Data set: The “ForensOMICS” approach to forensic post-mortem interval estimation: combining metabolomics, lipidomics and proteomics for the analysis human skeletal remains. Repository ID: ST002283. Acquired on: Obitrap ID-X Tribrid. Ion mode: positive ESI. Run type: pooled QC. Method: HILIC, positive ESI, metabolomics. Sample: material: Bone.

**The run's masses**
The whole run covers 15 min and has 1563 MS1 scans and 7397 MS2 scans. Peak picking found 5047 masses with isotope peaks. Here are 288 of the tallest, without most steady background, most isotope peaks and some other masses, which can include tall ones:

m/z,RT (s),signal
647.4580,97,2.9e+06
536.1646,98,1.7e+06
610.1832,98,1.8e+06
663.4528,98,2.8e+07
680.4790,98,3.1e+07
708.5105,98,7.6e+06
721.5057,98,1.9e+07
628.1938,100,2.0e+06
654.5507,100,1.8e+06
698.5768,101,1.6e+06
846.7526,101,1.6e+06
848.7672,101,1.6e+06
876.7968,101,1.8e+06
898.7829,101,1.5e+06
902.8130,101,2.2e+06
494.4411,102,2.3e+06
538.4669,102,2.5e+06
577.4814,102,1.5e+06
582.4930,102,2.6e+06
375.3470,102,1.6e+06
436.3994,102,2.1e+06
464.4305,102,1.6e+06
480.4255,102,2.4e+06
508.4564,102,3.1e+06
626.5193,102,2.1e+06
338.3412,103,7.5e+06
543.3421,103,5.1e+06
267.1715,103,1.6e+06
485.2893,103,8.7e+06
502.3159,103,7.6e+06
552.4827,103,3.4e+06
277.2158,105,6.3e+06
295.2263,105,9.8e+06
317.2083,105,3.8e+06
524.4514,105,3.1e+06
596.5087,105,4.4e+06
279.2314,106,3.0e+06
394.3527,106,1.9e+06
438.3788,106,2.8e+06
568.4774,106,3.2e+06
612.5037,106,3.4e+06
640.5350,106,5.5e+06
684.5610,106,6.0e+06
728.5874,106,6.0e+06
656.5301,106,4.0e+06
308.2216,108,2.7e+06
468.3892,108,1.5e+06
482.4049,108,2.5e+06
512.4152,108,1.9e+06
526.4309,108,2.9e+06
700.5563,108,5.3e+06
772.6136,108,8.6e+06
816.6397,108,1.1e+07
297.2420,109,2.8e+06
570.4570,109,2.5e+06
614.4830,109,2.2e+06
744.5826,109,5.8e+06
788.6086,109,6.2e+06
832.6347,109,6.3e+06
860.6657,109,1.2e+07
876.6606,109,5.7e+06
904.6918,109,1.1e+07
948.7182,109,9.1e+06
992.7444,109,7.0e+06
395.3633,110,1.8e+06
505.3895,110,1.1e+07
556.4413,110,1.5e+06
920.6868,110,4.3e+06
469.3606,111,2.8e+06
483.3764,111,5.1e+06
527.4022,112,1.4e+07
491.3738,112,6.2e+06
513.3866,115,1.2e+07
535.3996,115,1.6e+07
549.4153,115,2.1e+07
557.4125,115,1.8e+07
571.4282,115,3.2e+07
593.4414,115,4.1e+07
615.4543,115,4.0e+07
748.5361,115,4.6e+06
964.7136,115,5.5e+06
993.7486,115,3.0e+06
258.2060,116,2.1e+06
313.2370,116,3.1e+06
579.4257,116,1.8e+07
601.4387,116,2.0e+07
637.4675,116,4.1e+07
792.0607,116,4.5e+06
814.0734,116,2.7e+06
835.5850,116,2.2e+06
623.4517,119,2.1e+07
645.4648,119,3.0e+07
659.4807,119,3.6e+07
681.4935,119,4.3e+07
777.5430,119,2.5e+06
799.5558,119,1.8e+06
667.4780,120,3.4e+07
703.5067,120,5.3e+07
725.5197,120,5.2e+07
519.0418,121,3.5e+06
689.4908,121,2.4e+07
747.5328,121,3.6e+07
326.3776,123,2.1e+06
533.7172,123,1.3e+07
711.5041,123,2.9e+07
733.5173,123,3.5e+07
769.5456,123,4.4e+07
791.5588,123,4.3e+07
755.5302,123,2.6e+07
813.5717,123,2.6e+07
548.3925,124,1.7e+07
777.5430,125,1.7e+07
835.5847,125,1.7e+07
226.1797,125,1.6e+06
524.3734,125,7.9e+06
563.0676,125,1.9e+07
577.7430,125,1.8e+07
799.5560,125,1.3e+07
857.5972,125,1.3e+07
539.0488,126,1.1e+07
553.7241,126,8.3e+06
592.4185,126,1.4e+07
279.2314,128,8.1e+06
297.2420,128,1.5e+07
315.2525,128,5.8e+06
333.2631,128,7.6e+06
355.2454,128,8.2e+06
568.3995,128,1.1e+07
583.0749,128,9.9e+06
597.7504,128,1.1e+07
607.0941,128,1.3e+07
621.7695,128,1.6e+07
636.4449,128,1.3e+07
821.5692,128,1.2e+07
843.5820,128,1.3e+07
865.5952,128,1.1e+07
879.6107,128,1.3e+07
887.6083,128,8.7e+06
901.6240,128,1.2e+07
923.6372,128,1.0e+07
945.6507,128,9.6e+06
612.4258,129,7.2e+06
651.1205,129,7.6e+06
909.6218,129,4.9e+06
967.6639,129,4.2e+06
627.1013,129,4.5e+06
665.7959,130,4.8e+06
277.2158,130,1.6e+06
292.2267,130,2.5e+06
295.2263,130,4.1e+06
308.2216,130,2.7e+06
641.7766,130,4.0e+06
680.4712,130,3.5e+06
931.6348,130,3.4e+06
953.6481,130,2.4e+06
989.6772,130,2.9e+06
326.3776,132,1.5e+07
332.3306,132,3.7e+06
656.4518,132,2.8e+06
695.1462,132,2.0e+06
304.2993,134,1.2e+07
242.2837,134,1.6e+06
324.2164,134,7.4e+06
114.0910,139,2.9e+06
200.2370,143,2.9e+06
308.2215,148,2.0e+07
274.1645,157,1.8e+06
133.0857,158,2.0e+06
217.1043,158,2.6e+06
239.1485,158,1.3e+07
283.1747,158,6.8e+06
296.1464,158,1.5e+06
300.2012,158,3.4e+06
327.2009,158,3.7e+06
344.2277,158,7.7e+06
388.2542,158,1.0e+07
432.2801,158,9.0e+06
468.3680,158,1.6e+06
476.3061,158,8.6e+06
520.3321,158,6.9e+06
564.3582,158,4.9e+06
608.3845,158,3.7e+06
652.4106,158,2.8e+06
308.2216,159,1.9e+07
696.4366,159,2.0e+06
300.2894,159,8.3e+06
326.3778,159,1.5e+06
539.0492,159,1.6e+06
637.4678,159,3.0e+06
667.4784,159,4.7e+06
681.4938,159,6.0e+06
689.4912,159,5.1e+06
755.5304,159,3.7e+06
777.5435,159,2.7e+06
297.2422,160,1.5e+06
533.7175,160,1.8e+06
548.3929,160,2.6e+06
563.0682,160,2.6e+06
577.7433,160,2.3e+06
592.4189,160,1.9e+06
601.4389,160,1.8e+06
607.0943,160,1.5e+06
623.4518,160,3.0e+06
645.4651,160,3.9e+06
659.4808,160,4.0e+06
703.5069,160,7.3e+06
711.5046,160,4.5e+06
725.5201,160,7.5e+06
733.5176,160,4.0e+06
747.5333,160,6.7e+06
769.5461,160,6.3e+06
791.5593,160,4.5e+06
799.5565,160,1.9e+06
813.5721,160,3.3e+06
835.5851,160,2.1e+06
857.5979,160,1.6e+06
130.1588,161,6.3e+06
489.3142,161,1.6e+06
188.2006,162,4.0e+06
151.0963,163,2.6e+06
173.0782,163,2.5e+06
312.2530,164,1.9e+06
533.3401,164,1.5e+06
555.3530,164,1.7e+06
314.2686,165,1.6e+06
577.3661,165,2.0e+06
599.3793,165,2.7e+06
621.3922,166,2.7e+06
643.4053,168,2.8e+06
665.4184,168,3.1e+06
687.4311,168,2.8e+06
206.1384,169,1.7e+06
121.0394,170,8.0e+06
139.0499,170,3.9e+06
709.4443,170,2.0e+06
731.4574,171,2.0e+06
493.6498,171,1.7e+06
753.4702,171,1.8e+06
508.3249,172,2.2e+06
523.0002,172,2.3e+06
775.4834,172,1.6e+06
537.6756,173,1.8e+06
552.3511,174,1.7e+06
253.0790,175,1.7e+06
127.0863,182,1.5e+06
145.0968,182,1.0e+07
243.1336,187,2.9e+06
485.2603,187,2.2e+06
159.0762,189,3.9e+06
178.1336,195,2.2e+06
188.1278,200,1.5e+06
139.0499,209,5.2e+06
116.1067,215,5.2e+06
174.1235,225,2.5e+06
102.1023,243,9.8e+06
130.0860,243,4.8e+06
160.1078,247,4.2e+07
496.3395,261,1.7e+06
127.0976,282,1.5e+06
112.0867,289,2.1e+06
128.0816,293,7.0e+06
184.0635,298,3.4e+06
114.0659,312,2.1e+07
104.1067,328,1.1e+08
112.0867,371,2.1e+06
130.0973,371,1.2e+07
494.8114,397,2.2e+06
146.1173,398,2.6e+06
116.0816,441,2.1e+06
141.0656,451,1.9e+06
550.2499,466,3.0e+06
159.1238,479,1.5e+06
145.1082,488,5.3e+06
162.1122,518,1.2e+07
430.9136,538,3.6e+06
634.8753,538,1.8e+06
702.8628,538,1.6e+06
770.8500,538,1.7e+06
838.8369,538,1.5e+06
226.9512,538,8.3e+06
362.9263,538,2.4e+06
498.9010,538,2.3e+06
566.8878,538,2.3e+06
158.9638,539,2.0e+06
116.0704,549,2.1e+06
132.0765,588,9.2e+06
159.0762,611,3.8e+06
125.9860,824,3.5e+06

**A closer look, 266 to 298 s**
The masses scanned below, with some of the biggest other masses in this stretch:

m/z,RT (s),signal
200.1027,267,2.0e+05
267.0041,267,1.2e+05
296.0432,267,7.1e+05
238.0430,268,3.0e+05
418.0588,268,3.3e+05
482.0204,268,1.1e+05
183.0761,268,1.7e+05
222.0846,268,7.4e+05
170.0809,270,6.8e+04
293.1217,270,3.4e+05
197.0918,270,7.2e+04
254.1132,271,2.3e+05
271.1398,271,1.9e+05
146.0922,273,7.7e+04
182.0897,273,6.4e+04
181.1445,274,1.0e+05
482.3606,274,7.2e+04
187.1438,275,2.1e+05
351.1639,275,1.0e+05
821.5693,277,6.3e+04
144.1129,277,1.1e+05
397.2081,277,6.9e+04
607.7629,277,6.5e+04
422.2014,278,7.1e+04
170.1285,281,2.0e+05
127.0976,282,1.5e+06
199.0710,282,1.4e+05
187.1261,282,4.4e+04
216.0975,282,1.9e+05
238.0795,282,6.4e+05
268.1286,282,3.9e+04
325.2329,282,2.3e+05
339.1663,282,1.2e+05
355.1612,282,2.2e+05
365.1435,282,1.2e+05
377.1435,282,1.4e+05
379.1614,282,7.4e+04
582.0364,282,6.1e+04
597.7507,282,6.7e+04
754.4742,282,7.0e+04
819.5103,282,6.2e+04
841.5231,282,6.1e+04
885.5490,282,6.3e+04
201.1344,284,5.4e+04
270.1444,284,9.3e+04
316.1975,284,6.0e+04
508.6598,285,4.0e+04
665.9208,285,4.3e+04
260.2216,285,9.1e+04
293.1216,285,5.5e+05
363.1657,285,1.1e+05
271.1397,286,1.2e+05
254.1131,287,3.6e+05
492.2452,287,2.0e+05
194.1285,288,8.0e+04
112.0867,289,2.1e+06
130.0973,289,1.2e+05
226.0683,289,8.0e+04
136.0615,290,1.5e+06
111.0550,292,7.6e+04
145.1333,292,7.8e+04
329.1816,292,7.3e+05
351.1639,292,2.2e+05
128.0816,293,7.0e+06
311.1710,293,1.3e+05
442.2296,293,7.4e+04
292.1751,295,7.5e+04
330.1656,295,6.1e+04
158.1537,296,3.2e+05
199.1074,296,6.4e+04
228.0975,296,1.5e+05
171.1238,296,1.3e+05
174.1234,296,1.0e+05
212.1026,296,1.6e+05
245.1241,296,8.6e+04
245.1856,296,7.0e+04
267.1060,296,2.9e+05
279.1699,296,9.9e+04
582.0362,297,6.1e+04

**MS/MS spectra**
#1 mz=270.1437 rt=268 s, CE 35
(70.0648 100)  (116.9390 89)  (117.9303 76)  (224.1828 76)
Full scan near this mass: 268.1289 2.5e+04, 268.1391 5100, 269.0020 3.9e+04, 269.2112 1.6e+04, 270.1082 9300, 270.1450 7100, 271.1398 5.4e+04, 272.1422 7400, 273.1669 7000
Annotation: Best ion formula, uncertain: C12H20N3O4+. A better scan would help confirm this. Much of the strong signal is not assigned to this ion. The spectrum may be mixed.

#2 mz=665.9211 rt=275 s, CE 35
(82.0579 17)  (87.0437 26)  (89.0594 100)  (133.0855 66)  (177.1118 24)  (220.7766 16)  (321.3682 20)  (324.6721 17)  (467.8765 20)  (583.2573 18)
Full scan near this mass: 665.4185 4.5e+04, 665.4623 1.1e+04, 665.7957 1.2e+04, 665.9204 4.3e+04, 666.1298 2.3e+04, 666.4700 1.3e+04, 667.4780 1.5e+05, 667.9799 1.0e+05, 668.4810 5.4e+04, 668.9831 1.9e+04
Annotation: No formula scored well. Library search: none. The spectrum may be mixed.

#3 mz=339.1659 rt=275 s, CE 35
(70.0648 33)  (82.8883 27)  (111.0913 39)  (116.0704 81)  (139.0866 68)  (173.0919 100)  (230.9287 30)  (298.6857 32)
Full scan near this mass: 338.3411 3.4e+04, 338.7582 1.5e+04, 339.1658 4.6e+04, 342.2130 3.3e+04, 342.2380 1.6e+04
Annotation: C15H23N4O5+; most likely C15H22N4O5 as [M+H]+. No structure assigned.
Peaks: 70.0648: C4H8N+; 111.0913: C6H11N2+; 116.0704: C5H10NO2+; 139.0866: C7H11N2O+; 173.0919: C7H13N2O3+ (loss of C8H10N2O2)

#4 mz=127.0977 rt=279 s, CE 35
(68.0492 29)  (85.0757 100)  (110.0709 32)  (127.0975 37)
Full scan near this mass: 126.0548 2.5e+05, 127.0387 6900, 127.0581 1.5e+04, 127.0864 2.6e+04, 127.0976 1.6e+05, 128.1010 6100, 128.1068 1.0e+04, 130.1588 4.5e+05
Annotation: C5H11N4+; most likely C5H10N4 as [M+H]+. No structure assigned. Class: Organonitrogen compounds.
Candidates for C5H10N4 [M+H]+, with the chance of each: 2-(3-cyanopropyl)guanidine, N#CCCCN=C(N)N 0.49; 5,6-dihydro-1H-pyridazine-2-carboximidamide, N=C(N)N1C=CCCN1 0.04; not listed 0.47
Peaks: 68.0492: C4H6N+ (loss of CH5N3); 85.0757: C4H9N2+ (loss of CH2N2); 110.0709: C5H8N3+ (loss of NH3); 127.0975: C5H11N4+ precursor

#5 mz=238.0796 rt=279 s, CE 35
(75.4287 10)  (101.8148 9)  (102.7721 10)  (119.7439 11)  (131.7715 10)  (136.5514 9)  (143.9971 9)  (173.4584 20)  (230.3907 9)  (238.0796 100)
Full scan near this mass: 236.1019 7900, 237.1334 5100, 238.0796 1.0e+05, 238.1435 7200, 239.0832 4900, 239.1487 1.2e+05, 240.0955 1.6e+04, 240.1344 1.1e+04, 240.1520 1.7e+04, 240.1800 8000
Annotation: Best ion formula, uncertain: C8H13N3NaO4+. A better scan would help confirm this.

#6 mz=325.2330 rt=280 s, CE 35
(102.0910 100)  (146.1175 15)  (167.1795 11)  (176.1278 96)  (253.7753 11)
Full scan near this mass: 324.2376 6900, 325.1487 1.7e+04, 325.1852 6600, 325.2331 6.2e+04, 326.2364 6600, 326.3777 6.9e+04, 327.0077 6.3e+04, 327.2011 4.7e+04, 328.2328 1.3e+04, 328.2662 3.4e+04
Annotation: Formula candidates: C14H33N2O6+, score 0.15. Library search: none.

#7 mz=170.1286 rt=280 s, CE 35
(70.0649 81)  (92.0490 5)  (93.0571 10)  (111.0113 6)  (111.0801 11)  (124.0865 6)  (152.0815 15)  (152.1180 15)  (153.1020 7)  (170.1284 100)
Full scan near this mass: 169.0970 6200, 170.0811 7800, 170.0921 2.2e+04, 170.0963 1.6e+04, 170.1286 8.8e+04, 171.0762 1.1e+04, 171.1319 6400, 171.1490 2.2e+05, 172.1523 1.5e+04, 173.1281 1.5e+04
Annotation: Ion formula C8H16N3O+; adduct and structure open.
Peaks: 70.0649: C4H8N+ (loss of C4H8N2O); 92.0490: C6H6N+; 93.0571: C6H7N+•; 111.0801: C7H11O+ (loss of CH5N3); 124.0865: C6H10N3+ (loss of C2H6O); 152.1180: C8H14N3+ (loss of H2O); 153.1020: C8H13N2O+ (loss of NH3); 170.1284: C8H16N3O+ precursor

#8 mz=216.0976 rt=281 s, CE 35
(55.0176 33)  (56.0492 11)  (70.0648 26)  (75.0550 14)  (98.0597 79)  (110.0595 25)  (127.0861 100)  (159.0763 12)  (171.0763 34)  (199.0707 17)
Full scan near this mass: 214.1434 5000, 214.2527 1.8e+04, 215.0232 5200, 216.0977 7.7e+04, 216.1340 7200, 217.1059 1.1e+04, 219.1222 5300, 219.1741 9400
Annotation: C8H14N3O4+; most likely C8H13N3O4 as [M+H]+. No structure assigned.
Peaks: 55.0176: C3H3O+ (loss of C5H11N3O3); 56.0492: C3H6N+ (loss of C5H8N2O4); 70.0648: C4H8N+ (loss of C4H6N2O4); 75.0550: C2H7N2O+ (loss of C6H7NO3); 98.0597: C5H8NO+ (loss of C3H6N2O3); 110.0595: C6H8NO+ (loss of C2H6N2O3); 127.0861: C6H11N2O+ (loss of C2H3NO3); 159.0763: C6H11N2O3+ (loss of C2H3NO); 171.0763: C7H11N2O3+ (loss of CH3NO); 199.0707: C8H11N2O4+ (loss of NH3)

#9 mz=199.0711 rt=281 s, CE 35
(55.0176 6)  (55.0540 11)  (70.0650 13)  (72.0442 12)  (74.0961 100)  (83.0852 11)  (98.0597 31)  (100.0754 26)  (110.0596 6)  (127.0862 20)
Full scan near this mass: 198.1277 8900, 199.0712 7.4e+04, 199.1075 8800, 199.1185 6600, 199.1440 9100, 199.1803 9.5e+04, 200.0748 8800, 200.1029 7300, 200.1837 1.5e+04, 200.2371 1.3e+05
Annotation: Appears at about the same time as scan 8, and together they fit one molecule, C8H13N3O4, as [M+H]+ there and [M+H-NH3]+ here. The ion is then C8H11N2O4+.
Peaks: 55.0176: C3H3O+ (loss of C5H8N2O3); 55.0540: C4H7+ (loss of C4H4N2O4); 70.0650: C4H8N+ (loss of C4H3NO4); 72.0442: C3H6NO+ (loss of C5H5NO3); 83.0852: C6H11+ (loss of C2N2O4); 98.0597: C5H8NO+ (loss of C3H3NO3); 100.0754: C5H10NO+ (loss of C3HNO3); 110.0596: C6H8NO+ (loss of C2H3NO3); 127.0862: C6H11N2O+ (loss of C2O3)

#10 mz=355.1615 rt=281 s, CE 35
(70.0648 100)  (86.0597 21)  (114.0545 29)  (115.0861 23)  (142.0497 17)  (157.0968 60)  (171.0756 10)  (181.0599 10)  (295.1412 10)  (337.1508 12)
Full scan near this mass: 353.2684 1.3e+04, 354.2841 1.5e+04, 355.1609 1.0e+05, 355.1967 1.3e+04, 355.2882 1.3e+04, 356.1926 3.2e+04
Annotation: Best ion formula, uncertain: C15H23N4O6+.
Peaks: 70.0648: C4H8N+; 86.0597: C4H8NO+; 114.0545: C5H8NO2+; 115.0861: C5H11N2O+; 142.0497: C6H8NO3+; 157.0968: C7H13N2O2+ (loss of C8H10N2O4); 171.0756: C7H11N2O3+ (loss of C8H12N2O3); 181.0599: C8H9N2O3+ (loss of C7H14N2O3)

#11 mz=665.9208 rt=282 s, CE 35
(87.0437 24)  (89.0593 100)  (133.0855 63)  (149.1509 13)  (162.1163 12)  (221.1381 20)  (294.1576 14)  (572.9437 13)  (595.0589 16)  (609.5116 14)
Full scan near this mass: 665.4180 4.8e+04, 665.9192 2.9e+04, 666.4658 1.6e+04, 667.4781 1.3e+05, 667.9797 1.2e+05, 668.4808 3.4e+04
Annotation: No formula scored well. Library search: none. The spectrum may be mixed.

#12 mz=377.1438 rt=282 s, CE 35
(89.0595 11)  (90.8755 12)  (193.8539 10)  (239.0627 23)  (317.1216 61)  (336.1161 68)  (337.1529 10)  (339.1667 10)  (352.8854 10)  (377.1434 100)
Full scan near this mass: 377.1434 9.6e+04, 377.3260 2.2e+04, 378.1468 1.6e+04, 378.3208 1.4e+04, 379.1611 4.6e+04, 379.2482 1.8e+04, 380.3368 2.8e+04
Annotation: Neutral losses: C2H4O2 to 317.1216. No formula scored well. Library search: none.

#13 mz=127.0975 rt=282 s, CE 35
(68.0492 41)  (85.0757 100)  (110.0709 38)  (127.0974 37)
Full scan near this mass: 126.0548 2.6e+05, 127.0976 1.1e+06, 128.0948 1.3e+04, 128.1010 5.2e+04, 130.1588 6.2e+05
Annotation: C5H11N4+; most likely C5H10N4 as [M+H]+. No structure assigned. Class: Organonitrogen compounds.
Candidates for C5H10N4 [M+H]+, with the chance of each: 2-(3-cyanopropyl)guanidine, N#CCCCN=C(N)N 0.49; 5,6-dihydro-1H-pyridazine-2-carboximidamide, N=C(N)N1C=CCCN1 0.04; not listed 0.47
Peaks: 68.0492: C4H6N+ (loss of CH5N3); 85.0757: C4H9N2+ (loss of CH2N2); 110.0709: C5H8N3+ (loss of NH3); 127.0974: C5H11N4+ precursor

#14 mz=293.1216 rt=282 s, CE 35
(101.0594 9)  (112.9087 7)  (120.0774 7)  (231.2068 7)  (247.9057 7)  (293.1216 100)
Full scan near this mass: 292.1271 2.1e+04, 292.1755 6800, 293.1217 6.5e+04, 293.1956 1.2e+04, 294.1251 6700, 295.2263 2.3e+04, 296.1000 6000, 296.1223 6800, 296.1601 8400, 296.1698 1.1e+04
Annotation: Best ion formula, uncertain: C11H18N4NaO4+. A better scan would help confirm this.

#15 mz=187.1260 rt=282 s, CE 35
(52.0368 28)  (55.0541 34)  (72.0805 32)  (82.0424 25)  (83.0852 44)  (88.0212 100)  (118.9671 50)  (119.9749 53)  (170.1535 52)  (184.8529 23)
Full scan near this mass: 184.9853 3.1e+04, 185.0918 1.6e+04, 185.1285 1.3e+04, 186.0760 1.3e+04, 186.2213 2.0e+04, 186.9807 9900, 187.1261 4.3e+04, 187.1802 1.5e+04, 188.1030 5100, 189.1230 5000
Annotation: Ion formula C9H19N2S+; adduct and structure open. A better scan would help confirm this. Much of the strong signal is not assigned to this ion.

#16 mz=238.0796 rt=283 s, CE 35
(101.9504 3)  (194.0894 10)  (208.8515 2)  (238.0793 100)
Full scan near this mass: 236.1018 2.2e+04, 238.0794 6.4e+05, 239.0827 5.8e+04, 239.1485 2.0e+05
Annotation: Comes out with scan 8, and the two masses fit one molecule, C8H13N3O4, as [M+H]+ there and [M+Na]+ here. The ion is then C8H13N3NaO4+.
Peaks: 194.0894: C7H13N3NaO2+ (loss of CO2); 238.0793: C8H13N3NaO4+ precursor

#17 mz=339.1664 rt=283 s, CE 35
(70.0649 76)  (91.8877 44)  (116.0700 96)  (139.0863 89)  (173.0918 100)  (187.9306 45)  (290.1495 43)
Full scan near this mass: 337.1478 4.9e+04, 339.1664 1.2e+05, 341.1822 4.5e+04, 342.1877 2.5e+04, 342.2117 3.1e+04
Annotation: Best ion formula, uncertain: C15H23N4O5+. A better scan would help confirm this.
Peaks: 70.0649: C4H8N+; 116.0700: C5H10NO2+; 139.0863: C7H11N2O+; 173.0918: C7H13N2O3+ (loss of C8H10N2O2)

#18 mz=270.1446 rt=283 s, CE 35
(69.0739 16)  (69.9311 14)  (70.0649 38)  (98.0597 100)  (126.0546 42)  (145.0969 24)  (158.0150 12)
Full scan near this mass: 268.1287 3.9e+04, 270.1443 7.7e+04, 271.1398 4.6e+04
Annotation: C12H20N3O4+; most likely C12H19N3O4 as [M+H]+. No structure assigned. Class: Carboxylic acids and derivatives.
Peaks: 70.0649: C4H8N+; 98.0597: C5H8NO+ (loss of C7H12N2O3); 126.0546: C6H8NO2+ (loss of C6H12N2O2); 145.0969: C6H13N2O2+ (loss of C6H7NO2)

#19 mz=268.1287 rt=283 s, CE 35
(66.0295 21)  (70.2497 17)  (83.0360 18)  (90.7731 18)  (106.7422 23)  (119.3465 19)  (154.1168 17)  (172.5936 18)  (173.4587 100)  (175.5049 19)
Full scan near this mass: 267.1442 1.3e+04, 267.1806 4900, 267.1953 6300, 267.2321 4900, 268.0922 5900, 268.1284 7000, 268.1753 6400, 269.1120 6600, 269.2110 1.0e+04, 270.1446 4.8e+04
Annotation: Best ion formula, uncertain: C12H18N3O4+. A better scan would help confirm this. Much of the strong signal is not assigned to this ion. The spectrum may be mixed.

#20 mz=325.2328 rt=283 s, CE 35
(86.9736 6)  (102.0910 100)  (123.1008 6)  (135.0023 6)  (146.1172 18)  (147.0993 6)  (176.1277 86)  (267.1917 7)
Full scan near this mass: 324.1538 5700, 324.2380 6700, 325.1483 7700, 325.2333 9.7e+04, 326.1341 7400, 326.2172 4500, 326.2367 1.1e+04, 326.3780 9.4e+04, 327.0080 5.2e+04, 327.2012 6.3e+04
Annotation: Formula candidates: C14H33N2O6+, score 0.19. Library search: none.

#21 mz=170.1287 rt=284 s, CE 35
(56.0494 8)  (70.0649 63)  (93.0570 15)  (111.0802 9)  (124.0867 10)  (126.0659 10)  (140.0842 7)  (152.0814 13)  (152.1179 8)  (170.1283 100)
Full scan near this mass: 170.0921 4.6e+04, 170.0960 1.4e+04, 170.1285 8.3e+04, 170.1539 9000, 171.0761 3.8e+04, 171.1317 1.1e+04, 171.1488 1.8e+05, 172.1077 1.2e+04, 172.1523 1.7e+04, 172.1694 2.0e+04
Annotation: Ion formula C8H16N3O+; adduct and structure open.
Peaks: 56.0494: C3H6N+ (loss of C5H10N2O); 70.0649: C4H8N+ (loss of C4H8N2O); 93.0570: C6H7N+•; 111.0802: C7H11O+ (loss of CH5N3); 124.0867: C6H10N3+ (loss of C2H6O); 126.0659: C5H8N3O+ (loss of C3H8); 152.1179: C8H14N3+ (loss of H2O); 170.1283: C8H16N3O+ precursor

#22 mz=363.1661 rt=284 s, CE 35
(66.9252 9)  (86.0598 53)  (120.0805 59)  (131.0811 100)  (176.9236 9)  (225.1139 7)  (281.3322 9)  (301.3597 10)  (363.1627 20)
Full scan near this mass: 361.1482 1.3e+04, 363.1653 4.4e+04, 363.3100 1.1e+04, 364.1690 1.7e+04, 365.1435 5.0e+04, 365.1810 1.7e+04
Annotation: C17H23N4O5+; most likely C17H22N4O5 as [M+H]+. No structure assigned.
Candidates for C17H22N4O5 [M+H]+, with the chance of each: NC(=O)C1CC(O)CN1C(=O)C(Cc1ccccc1)NC(=O)CNC=O (in silico) 0.14; not listed 0.86
Peaks: 86.0598: C4H8NO+; 120.0805: C8H10N+; 131.0811: C5H11N2O2+; 363.1627: C17H23N4O5+ precursor

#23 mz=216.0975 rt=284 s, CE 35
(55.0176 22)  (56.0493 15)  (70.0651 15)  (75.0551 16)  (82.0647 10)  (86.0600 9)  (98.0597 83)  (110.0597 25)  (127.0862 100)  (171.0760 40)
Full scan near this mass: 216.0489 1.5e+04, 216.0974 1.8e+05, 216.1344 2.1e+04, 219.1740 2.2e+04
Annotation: C8H14N3O4+; most likely C8H13N3O4 as [M+H]+. No structure assigned.
Peaks: 55.0176: C3H3O+ (loss of C5H11N3O3); 56.0493: C3H6N+ (loss of C5H8N2O4); 70.0651: C4H8N+ (loss of C4H6N2O4); 75.0551: C2H7N2O+ (loss of C6H7NO3); 82.0647: C5H8N+ (loss of C3H6N2O4); 86.0600: C4H8NO+ (loss of C4H6N2O3); 98.0597: C5H8NO+ (loss of C3H6N2O3); 110.0597: C6H8NO+ (loss of C2H6N2O3); 127.0862: C6H11N2O+ (loss of C2H3NO3); 171.0760: C7H11N2O3+ (loss of CH3NO)

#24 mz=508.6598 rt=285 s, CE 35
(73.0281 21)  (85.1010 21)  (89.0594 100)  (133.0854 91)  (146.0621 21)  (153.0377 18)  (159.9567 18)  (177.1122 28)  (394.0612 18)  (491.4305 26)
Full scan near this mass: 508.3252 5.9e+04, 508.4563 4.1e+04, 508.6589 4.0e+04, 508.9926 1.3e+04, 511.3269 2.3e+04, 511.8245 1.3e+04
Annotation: No formula scored well. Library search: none. The spectrum may be mixed.

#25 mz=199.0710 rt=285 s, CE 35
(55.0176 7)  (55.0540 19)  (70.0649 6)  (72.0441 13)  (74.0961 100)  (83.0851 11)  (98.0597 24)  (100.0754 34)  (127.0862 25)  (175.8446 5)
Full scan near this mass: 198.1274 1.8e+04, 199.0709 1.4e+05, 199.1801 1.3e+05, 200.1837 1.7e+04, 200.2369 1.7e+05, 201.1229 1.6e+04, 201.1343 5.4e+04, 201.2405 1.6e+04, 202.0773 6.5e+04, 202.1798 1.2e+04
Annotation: Comes out with scan 8, and together they fit one molecule, C8H13N3O4, as [M+H]+ there and [M+H-NH3]+ here. So this ion is probably C8H11N2O4+.
Peaks: 55.0176: C3H3O+ (loss of C5H8N2O3); 55.0540: C4H7+ (loss of C4H4N2O4); 70.0649: C4H8N+ (loss of C4H3NO4); 72.0441: C3H6NO+ (loss of C5H5NO3); 83.0851: C6H11+ (loss of C2N2O4); 98.0597: C5H8NO+ (loss of C3H3NO3); 100.0754: C5H10NO+ (loss of C3HNO3); 127.0862: C6H11N2O+ (loss of C2O3)

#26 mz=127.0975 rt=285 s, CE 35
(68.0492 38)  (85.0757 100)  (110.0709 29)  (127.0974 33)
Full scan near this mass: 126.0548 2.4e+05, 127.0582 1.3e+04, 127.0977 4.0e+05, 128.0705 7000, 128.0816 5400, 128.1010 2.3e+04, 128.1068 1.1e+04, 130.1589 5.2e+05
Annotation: C5H11N4+; most likely C5H10N4 as [M+H]+. No structure assigned. Class: Organonitrogen compounds.
Candidates for C5H10N4 [M+H]+, with the chance of each: 2-(3-cyanopropyl)guanidine, N#CCCCN=C(N)N 0.49; 5,6-dihydro-1H-pyridazine-2-carboximidamide, N=C(N)N1C=CCCN1 0.04; not listed 0.47
Peaks: 68.0492: C4H6N+ (loss of CH5N3); 85.0757: C4H9N2+ (loss of CH2N2); 110.0709: C5H8N3+ (loss of NH3); 127.0974: C5H11N4+ precursor

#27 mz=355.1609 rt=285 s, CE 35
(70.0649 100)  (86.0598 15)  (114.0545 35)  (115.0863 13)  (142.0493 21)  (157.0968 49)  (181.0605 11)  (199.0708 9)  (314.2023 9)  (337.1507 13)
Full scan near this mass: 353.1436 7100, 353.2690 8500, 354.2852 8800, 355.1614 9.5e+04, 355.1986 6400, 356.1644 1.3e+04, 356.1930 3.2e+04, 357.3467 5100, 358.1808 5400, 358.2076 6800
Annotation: Best ion formula, uncertain: C15H23N4O6+.
Peaks: 70.0649: C4H8N+; 86.0598: C4H8NO+; 114.0545: C5H8NO2+; 115.0863: C5H11N2O+; 142.0493: C6H8NO3+; 157.0968: C7H13N2O2+ (loss of C8H10N2O4); 181.0605: C8H9N2O3+ (loss of C7H14N2O3); 199.0708: C8H11N2O4+ (loss of C7H12N2O2)

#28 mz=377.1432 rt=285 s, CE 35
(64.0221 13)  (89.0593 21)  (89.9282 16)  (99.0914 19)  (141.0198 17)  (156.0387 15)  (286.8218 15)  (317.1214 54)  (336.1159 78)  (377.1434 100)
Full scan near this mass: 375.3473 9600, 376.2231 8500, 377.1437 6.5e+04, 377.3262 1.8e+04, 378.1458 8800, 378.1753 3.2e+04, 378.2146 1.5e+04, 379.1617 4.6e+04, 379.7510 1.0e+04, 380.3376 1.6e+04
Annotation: Neutral losses: C2H4O2 to 317.1214. No formula scored well. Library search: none.

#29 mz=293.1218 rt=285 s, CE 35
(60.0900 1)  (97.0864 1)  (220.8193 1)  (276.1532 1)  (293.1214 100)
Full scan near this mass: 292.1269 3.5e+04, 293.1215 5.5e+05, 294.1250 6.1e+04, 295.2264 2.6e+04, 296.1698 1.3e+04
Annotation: Best ion formula, uncertain: C11H18N4NaO4+. A better scan would help confirm this.

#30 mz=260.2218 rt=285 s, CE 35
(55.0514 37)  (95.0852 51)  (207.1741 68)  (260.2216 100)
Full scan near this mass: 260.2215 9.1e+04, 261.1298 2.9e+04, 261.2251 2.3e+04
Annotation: Best ion formula, uncertain: C14H30NO3+.
Peaks: 95.0852: C7H11+; 207.1741: C14H23O+ (loss of 2 H2O + NH3); 260.2216: C14H30NO3+ precursor

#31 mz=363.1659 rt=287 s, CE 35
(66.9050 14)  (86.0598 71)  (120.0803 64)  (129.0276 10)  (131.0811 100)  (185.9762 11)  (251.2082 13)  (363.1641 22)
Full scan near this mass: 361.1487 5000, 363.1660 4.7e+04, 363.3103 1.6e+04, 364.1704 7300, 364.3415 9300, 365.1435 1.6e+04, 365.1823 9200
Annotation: C17H23N4O5+; most likely C17H22N4O5 as [M+H]+. No structure assigned.
Candidates for C17H22N4O5 [M+H]+, with the chance of each: NC(=O)C1CC(O)CN1C(=O)C(Cc1ccccc1)NC(=O)CNC=O (in silico) 0.14; not listed 0.86
Peaks: 86.0598: C4H8NO+; 120.0803: C8H10N+; 131.0811: C5H11N2O2+; 363.1641: C17H23N4O5+ precursor

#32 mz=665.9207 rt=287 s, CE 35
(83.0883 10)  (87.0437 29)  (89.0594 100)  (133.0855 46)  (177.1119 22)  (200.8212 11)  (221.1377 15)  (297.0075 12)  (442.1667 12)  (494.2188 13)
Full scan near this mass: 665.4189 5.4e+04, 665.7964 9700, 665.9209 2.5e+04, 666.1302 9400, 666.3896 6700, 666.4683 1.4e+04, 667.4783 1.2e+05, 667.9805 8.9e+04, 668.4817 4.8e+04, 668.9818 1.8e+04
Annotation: No formula scored well. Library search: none. The spectrum may be mixed.

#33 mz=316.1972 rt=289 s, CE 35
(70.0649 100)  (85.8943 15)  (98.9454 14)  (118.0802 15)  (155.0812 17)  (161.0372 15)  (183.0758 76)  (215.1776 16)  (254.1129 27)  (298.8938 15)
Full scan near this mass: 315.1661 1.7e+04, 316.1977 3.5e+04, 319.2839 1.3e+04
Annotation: No formula scored well. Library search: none.

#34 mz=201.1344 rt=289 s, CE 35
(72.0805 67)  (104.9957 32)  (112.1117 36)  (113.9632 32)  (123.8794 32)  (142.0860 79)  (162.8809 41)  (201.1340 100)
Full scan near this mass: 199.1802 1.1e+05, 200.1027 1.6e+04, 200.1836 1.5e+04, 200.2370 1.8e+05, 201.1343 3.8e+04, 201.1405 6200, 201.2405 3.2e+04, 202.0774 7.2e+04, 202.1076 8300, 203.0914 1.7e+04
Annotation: C8H17N4O2+; most likely C8H16N4O2 as [M+H]+. No structure assigned. A better scan would help confirm this.
Candidates for C8H16N4O2 [M+H]+, with the chance of each: CC(=O)C(=O)NCCCCNC(=N)N (in silico) 0.17; not listed 0.83
Peaks: 72.0805: C4H10N+ (loss of C4H7N3O2); 112.1117: C7H14N+ (loss of CH3N3O2); 142.0860: C7H12NO2+ (loss of CH5N3); 201.1340: C8H17N4O2+ precursor

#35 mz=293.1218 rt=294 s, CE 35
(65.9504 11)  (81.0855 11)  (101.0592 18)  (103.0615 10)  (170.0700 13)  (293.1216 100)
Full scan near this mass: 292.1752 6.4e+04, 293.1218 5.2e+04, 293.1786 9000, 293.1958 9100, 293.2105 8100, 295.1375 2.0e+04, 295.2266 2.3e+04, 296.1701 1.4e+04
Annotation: Best ion formula, uncertain: C11H18N4NaO4+. A better scan would help confirm this.
Peaks: 101.0592: C5H9O2+ (loss of C6H9N4NaO2); 170.0700: C10H8N3+; 293.1216: C11H18N4NaO4+ precursor

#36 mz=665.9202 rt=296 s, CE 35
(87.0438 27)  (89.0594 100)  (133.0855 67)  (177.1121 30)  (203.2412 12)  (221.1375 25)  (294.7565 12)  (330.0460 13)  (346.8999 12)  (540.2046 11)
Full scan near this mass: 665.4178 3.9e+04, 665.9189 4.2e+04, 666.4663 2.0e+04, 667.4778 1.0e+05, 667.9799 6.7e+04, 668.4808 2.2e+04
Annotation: No formula scored well. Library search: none. The spectrum may be mixed.

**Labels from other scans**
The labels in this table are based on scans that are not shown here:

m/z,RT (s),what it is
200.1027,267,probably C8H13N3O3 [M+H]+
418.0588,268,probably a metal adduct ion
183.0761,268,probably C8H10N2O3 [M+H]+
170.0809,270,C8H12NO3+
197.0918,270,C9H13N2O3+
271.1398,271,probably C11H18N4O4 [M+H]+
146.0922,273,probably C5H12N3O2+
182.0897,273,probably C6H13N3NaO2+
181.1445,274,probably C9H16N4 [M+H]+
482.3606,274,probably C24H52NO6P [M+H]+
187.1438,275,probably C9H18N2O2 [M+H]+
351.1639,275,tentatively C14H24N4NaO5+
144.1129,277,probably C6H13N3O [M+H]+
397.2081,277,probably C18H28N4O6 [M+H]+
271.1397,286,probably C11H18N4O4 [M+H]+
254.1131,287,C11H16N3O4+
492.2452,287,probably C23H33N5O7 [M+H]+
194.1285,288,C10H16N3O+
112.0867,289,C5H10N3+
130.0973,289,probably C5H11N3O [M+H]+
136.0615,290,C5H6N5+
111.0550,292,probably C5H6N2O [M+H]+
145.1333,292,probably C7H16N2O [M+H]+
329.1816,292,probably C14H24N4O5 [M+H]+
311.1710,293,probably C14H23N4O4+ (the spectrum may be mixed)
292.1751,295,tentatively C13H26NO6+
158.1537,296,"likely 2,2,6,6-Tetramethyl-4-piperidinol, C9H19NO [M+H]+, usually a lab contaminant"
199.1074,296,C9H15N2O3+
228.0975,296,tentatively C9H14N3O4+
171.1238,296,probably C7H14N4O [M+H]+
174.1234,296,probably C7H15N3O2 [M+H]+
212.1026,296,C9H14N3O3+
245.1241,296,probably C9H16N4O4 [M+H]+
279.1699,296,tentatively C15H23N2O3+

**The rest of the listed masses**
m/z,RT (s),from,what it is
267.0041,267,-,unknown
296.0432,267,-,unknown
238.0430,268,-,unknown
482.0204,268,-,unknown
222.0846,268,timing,probably [M+Na]+ of the molecule that gives 200.1027 (C8H13N3O3)
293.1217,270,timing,probably [M+Na]+ of the molecule that gives 271.1398 (C11H18N4O4)
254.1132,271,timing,probably [M+H-NH3]+ of the molecule that gives 271.1398 (C11H18N4O4)
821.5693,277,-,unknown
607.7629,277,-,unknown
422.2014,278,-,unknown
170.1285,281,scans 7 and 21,C8H16N3O+
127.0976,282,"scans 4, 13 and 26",probably C5H10N4 [M+H]+
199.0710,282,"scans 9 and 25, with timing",probably [M+H-NH3]+ of the molecule that gives 216.0975 (C8H13N3O4)
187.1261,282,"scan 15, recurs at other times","probably C9H19N2S+ (the spectrum may be mixed) (perhaps background, or a peak's tail)"
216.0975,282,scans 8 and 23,probably C8H13N3O4 [M+H]+
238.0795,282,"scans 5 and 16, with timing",probably [M+Na]+ of the molecule that gives 216.0975 (C8H13N3O4)
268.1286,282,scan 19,tentatively C12H18N3O4+ (the spectrum may be mixed)
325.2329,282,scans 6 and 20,unknown
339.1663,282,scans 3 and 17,probably C15H22N4O5 [M+H]+
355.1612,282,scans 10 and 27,tentatively C15H23N4O6+
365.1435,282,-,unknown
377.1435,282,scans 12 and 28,unknown
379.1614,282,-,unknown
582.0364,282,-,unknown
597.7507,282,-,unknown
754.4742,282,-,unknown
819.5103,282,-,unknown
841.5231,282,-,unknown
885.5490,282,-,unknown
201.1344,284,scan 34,probably C8H16N4O2 [M+H]+
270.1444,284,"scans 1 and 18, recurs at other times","probably C12H19N3O4 [M+H]+ (perhaps background, or a peak's tail)"
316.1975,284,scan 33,unknown
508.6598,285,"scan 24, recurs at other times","unknown (perhaps background, or a peak's tail)"
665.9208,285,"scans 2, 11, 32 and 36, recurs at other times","unknown (perhaps background, or a peak's tail)"
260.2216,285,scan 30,tentatively C14H30NO3+
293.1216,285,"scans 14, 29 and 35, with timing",probably [M+Na]+ of the molecule that gives 271.1397 (C11H18N4O4)
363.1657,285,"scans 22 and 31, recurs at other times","probably C17H22N4O5 [M+H]+ (perhaps background, or a peak's tail)"
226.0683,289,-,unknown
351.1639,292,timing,probably [M+Na]+ of the molecule that gives 329.1816 (C14H24N4O5)
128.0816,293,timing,probably [M+NH4]+ of the molecule that gives 111.0550 (C5H6N2O)
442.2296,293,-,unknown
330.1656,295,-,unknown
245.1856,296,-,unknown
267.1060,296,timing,probably [M+Na]+ of the molecule that gives 245.1241 (C9H16N4O4)
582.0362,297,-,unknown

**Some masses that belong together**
- At 267 s, 2 masses probably come from one molecule, C8H13N3O3: 200.1027 [M+H]+ and 222.0846 [M+Na]+.
- At 271 s, 3 masses probably come from one molecule, C11H18N4O4: 271.1398 [M+H]+, 293.1217 [M+Na]+ and 254.1132 [M+H-NH3]+.
- At 282 s, 3 masses probably come from one molecule, C8H13N3O4: 216.0975 [M+H]+, 238.0795 [M+Na]+ and 199.0710 [M+H-NH3]+.
- At 286 s, 2 masses probably come from one molecule, C11H18N4O4: 271.1397 [M+H]+ and 293.1216 [M+Na]+.
- At 292 s, 2 masses probably come from one molecule, C14H24N4O5: 329.1816 [M+H]+ and 351.1639 [M+Na]+.
- At 292 s, 2 masses probably come from one molecule, C5H6N2O: 111.0550 [M+H]+ and 128.0816 [M+NH4]+.
- At 296 s, 2 masses probably come from one molecule, C9H16N4O4: 245.1241 [M+H]+ and 267.1060 [M+Na]+.